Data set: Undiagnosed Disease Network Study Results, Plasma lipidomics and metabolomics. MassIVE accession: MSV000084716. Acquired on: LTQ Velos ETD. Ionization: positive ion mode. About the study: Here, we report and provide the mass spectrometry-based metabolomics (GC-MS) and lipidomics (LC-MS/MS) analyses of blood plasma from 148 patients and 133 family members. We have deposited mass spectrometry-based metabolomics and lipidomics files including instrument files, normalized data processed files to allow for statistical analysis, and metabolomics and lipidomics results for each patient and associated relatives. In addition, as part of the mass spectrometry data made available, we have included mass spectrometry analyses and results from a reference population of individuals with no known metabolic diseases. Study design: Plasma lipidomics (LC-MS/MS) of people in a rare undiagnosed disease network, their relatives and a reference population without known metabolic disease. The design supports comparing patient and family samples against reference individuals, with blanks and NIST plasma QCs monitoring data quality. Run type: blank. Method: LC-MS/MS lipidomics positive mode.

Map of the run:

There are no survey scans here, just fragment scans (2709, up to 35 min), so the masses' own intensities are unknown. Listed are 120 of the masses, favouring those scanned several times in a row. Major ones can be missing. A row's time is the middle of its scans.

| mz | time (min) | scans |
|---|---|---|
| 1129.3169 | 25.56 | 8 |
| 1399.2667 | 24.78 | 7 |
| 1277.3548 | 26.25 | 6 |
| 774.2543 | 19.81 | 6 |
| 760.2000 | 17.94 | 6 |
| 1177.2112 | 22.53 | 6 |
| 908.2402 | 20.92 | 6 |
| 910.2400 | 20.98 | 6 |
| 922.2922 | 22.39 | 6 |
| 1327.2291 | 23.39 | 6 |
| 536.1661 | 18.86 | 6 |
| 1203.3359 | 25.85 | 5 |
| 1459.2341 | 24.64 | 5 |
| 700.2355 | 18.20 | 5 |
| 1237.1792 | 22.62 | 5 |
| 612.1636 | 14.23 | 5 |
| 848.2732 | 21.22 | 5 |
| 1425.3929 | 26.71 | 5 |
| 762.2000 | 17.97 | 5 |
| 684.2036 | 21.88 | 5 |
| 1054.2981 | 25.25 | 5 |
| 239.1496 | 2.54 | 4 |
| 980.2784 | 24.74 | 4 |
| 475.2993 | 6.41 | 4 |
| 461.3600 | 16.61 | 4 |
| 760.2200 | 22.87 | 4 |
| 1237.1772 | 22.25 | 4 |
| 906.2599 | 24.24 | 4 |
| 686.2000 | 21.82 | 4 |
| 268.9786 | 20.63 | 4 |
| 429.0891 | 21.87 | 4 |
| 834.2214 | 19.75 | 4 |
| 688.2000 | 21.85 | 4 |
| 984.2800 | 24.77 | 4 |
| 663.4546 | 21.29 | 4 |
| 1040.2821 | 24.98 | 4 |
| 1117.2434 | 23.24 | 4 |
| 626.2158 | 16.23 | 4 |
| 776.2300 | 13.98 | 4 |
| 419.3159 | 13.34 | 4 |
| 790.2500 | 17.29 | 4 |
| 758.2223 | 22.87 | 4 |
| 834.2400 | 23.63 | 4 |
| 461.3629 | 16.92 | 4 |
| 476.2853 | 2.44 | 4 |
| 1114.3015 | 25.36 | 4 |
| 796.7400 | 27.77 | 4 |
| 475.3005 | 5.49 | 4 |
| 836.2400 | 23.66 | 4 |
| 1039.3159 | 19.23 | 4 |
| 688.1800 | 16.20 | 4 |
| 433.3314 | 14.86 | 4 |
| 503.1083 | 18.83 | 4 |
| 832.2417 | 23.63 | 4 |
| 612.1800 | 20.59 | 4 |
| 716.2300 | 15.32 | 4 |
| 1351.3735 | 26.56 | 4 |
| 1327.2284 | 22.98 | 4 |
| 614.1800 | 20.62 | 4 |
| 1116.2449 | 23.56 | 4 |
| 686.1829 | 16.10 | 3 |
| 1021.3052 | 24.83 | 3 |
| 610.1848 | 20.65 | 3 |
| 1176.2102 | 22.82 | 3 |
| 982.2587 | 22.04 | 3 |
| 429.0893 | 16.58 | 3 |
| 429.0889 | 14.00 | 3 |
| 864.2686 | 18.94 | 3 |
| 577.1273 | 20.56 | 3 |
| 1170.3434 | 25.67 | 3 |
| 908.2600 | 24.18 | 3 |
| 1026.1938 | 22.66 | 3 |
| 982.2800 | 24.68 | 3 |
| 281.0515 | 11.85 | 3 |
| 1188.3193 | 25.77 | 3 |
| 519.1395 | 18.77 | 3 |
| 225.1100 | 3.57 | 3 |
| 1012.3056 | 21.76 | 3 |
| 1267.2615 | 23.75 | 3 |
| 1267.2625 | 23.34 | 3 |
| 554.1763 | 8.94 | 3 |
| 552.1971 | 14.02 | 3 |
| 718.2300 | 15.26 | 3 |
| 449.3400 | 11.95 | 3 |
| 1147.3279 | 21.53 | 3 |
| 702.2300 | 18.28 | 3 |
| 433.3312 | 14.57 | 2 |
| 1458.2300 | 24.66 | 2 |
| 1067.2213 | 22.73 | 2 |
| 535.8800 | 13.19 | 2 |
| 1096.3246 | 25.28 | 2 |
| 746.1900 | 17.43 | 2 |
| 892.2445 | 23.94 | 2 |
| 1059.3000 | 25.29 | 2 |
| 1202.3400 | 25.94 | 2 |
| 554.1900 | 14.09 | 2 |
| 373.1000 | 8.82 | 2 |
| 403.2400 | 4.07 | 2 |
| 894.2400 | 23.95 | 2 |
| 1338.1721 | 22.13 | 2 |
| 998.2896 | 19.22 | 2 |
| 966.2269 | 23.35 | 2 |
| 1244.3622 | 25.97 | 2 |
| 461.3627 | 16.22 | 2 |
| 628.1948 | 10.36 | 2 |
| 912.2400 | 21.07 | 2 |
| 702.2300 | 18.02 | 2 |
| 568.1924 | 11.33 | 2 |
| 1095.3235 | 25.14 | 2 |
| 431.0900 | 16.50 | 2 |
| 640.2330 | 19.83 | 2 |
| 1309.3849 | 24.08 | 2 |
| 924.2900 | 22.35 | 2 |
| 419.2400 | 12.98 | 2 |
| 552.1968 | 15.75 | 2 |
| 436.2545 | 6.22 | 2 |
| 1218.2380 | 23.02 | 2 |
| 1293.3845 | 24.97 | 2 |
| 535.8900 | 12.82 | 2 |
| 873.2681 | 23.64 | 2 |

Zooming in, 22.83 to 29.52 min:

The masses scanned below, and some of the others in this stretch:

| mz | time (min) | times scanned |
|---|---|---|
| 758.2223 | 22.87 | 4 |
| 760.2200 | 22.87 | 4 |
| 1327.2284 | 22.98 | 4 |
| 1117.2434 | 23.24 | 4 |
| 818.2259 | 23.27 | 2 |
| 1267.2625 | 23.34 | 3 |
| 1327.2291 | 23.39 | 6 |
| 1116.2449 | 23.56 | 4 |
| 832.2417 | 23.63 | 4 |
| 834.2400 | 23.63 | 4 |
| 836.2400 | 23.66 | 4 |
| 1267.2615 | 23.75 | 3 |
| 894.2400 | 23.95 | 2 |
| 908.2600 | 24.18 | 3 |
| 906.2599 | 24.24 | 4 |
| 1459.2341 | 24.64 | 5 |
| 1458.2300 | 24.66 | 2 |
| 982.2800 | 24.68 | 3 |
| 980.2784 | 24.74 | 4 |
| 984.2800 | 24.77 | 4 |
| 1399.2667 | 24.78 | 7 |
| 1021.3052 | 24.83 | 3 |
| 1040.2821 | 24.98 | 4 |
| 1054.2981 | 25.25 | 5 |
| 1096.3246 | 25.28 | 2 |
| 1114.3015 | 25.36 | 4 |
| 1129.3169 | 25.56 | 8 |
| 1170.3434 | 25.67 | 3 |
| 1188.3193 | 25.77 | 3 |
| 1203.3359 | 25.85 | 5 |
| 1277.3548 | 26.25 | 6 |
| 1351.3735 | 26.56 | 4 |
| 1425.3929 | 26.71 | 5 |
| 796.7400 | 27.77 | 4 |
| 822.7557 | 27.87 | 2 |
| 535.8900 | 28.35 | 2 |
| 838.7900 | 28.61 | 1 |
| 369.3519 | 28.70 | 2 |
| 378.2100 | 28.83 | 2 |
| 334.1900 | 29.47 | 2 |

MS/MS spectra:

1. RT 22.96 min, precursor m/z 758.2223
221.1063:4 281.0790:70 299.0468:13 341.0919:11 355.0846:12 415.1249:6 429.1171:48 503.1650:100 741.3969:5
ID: Reads as siloxane background ion. A better scan would help confirm this. Estimated probability 0.93.

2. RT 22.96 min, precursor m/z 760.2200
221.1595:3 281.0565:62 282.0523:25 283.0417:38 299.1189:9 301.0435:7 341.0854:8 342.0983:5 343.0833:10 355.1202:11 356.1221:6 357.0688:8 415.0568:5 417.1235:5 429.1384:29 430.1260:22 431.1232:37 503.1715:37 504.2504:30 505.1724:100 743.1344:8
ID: Reads as siloxane background ion. A better scan would help confirm this. Estimated probability 0.93.

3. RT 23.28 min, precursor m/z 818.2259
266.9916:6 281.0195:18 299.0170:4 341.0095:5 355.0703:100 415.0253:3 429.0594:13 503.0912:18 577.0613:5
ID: Reads as siloxane background ion. A better scan would help confirm this. Estimated probability 0.93.

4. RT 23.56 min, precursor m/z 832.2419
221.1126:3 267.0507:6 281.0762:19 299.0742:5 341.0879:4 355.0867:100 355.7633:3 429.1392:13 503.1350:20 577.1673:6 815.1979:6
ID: Reads as siloxane background ion. A better scan would help confirm this. Estimated probability 0.93.

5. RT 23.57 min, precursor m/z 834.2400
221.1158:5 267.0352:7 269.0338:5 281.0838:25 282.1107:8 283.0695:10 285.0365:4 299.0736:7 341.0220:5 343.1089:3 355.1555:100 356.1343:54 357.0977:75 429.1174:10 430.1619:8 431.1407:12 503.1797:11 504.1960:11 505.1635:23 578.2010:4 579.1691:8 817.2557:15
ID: Reads as siloxane background ion. A better scan would help confirm this. Estimated probability 0.93.

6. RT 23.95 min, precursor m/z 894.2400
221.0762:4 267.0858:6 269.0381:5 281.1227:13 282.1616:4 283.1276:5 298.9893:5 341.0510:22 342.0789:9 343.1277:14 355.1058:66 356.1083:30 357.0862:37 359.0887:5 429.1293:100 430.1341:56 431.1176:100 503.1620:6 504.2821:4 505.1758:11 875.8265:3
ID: Reads as siloxane background ion. A better scan would help confirm this. Estimated probability 0.93.

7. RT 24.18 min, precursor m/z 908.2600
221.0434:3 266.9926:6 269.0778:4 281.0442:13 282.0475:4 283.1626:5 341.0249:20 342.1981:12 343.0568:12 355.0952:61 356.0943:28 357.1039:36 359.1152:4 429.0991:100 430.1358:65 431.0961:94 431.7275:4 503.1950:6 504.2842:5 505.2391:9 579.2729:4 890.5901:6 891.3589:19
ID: Reads as siloxane background ion. A better scan would help confirm this. Estimated probability 0.93.

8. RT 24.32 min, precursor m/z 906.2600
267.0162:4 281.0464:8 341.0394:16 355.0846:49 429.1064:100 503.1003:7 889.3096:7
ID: Reads as siloxane background ion. A better scan would help confirm this. Estimated probability 0.93.

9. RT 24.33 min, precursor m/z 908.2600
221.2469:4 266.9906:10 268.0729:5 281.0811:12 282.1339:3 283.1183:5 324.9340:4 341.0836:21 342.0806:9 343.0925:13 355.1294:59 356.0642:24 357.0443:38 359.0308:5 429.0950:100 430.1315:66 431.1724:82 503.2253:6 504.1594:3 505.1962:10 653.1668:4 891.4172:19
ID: Reads as siloxane background ion. A better scan would help confirm this. Estimated probability 0.93.

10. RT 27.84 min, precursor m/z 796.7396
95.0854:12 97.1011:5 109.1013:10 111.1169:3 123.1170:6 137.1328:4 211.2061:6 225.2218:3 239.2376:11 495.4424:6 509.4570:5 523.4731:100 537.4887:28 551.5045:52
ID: triacylglycerol; TG 46:0; C49H94O6; [M+NH4]+. Sum composition; the individual chains are not resolved.
Assigned peaks: 95.0854 C7H11+; 97.1011 C7H13+; 109.1013 C8H13+; 123.1170 C9H15+; 211.2061 C14H27O+; 239.2376 C16H31O+; 495.4424 C31H59O4+; 509.4570 C32H61O4+; 523.4731 C33H63O4+; 537.4887 C34H65O4+; 551.5045 C35H67O4+

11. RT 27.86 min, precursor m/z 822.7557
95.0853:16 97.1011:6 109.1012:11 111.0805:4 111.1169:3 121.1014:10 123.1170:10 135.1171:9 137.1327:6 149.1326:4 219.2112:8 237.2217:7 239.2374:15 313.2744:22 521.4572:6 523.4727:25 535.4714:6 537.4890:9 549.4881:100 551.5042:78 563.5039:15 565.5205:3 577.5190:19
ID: Lipid: TG 48:1 (C51H96O6, [M+NH4]+).
Assigned peaks: 95.0853 C7H11+; 97.1011 C7H13+; 109.1012 C8H13+; 111.0805 C7H11O+; 121.1014 C9H13+; 123.1170 C9H15+; 135.1171 C10H15+; 137.1327 C10H17+; 149.1326 C11H17+; 219.2112 C16H27+; 237.2217 C16H29O+; 239.2374 C16H31O+; 313.2744 C19H37O3+; 521.4572 C33H61O4+; 523.4727 C33H63O4+; 535.4714 C34H63O4+; 537.4890 C34H65O4+; 549.4881 C35H65O4+; 551.5042 C35H67O4+; 563.5039 C36H67O4+; 577.5190 C37H69O4+

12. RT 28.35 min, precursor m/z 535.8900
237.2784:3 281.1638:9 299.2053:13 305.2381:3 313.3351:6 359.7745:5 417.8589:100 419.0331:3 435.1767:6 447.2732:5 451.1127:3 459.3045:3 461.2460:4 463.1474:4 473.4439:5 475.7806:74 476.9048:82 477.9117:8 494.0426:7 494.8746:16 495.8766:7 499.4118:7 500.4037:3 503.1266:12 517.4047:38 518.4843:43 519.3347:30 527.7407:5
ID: Reads as inorganic or metal-containing ion. A better scan would help confirm this. Estimated probability 0.78.

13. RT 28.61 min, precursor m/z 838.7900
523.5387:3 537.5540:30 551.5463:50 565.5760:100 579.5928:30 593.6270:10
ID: Composition C52H104NO6+; not identified further. Estimated probability 0.92.
Assigned peaks: 593.6270 C40H81O2+

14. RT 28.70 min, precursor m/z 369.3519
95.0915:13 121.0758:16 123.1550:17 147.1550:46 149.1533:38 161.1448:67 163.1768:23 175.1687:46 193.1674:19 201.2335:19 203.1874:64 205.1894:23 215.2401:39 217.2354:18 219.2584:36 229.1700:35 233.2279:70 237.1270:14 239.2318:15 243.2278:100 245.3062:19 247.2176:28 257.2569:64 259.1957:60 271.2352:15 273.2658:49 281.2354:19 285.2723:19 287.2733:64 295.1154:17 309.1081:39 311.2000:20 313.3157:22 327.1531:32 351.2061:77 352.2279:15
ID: Ion formula probably C27H45+. A better scan would help confirm this.

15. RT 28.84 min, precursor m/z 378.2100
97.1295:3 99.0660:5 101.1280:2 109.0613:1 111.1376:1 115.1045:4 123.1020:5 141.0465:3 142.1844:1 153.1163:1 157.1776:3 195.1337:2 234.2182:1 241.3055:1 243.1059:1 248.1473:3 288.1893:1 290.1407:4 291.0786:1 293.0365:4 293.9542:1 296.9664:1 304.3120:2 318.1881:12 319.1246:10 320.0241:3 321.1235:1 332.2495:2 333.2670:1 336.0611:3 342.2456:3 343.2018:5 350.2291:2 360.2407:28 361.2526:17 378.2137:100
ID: Mass differences fit C2H4O2 to 318.1881. Low-mass fragments fit 99.0660 C3H7N4+.

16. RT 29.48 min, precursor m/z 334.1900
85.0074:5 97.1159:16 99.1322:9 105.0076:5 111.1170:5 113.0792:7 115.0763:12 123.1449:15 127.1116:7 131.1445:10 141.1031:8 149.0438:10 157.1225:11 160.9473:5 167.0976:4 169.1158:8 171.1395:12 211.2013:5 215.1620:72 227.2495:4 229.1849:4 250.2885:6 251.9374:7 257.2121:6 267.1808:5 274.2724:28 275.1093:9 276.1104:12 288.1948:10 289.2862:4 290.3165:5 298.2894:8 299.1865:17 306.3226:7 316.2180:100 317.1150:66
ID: Low-mass fragments fit 141.1031 C7H13N2O+, 115.0763 C6H11O2+.

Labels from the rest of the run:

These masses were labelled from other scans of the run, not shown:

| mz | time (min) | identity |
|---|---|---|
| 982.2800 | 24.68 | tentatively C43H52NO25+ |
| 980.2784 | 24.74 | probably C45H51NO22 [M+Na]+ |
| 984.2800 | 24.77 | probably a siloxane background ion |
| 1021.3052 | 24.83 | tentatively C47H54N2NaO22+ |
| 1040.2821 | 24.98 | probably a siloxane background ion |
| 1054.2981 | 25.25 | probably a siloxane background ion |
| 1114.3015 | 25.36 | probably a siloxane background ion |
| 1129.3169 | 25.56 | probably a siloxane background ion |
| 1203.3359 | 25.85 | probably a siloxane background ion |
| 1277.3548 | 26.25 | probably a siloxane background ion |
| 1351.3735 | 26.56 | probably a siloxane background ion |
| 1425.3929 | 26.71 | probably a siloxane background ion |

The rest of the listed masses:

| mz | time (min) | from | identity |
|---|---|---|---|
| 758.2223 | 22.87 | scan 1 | probably a siloxane background ion |
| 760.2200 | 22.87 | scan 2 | probably a siloxane background ion |
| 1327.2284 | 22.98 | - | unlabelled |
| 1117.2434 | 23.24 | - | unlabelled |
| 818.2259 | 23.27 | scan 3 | probably a siloxane background ion |
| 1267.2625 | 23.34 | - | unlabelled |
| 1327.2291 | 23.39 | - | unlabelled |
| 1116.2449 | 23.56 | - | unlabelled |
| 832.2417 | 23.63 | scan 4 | probably a siloxane background ion |
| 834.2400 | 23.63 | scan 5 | probably a siloxane background ion |
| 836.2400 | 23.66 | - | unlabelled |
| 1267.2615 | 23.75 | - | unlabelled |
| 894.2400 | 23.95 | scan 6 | probably a siloxane background ion |
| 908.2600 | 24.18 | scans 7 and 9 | probably a siloxane background ion |
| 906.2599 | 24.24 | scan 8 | probably a siloxane background ion |
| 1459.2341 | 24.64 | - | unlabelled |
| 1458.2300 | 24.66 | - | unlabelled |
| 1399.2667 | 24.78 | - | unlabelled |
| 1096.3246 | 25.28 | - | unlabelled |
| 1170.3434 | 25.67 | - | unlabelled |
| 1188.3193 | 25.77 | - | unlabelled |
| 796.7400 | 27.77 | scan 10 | TG 46:0, C49H94O6 [M+NH4]+ |
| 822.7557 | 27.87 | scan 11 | TG 48:1, C51H96O6 [M+NH4]+ |
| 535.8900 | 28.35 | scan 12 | probably an inorganic or metal-containing ion |
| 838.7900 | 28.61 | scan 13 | C52H104NO6+ |
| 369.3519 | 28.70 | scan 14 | tentatively C27H45+ |
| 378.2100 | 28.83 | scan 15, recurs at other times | unlabelled (perhaps background, or a peak's tail) |
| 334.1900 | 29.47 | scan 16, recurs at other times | unlabelled (perhaps background, or a peak's tail) |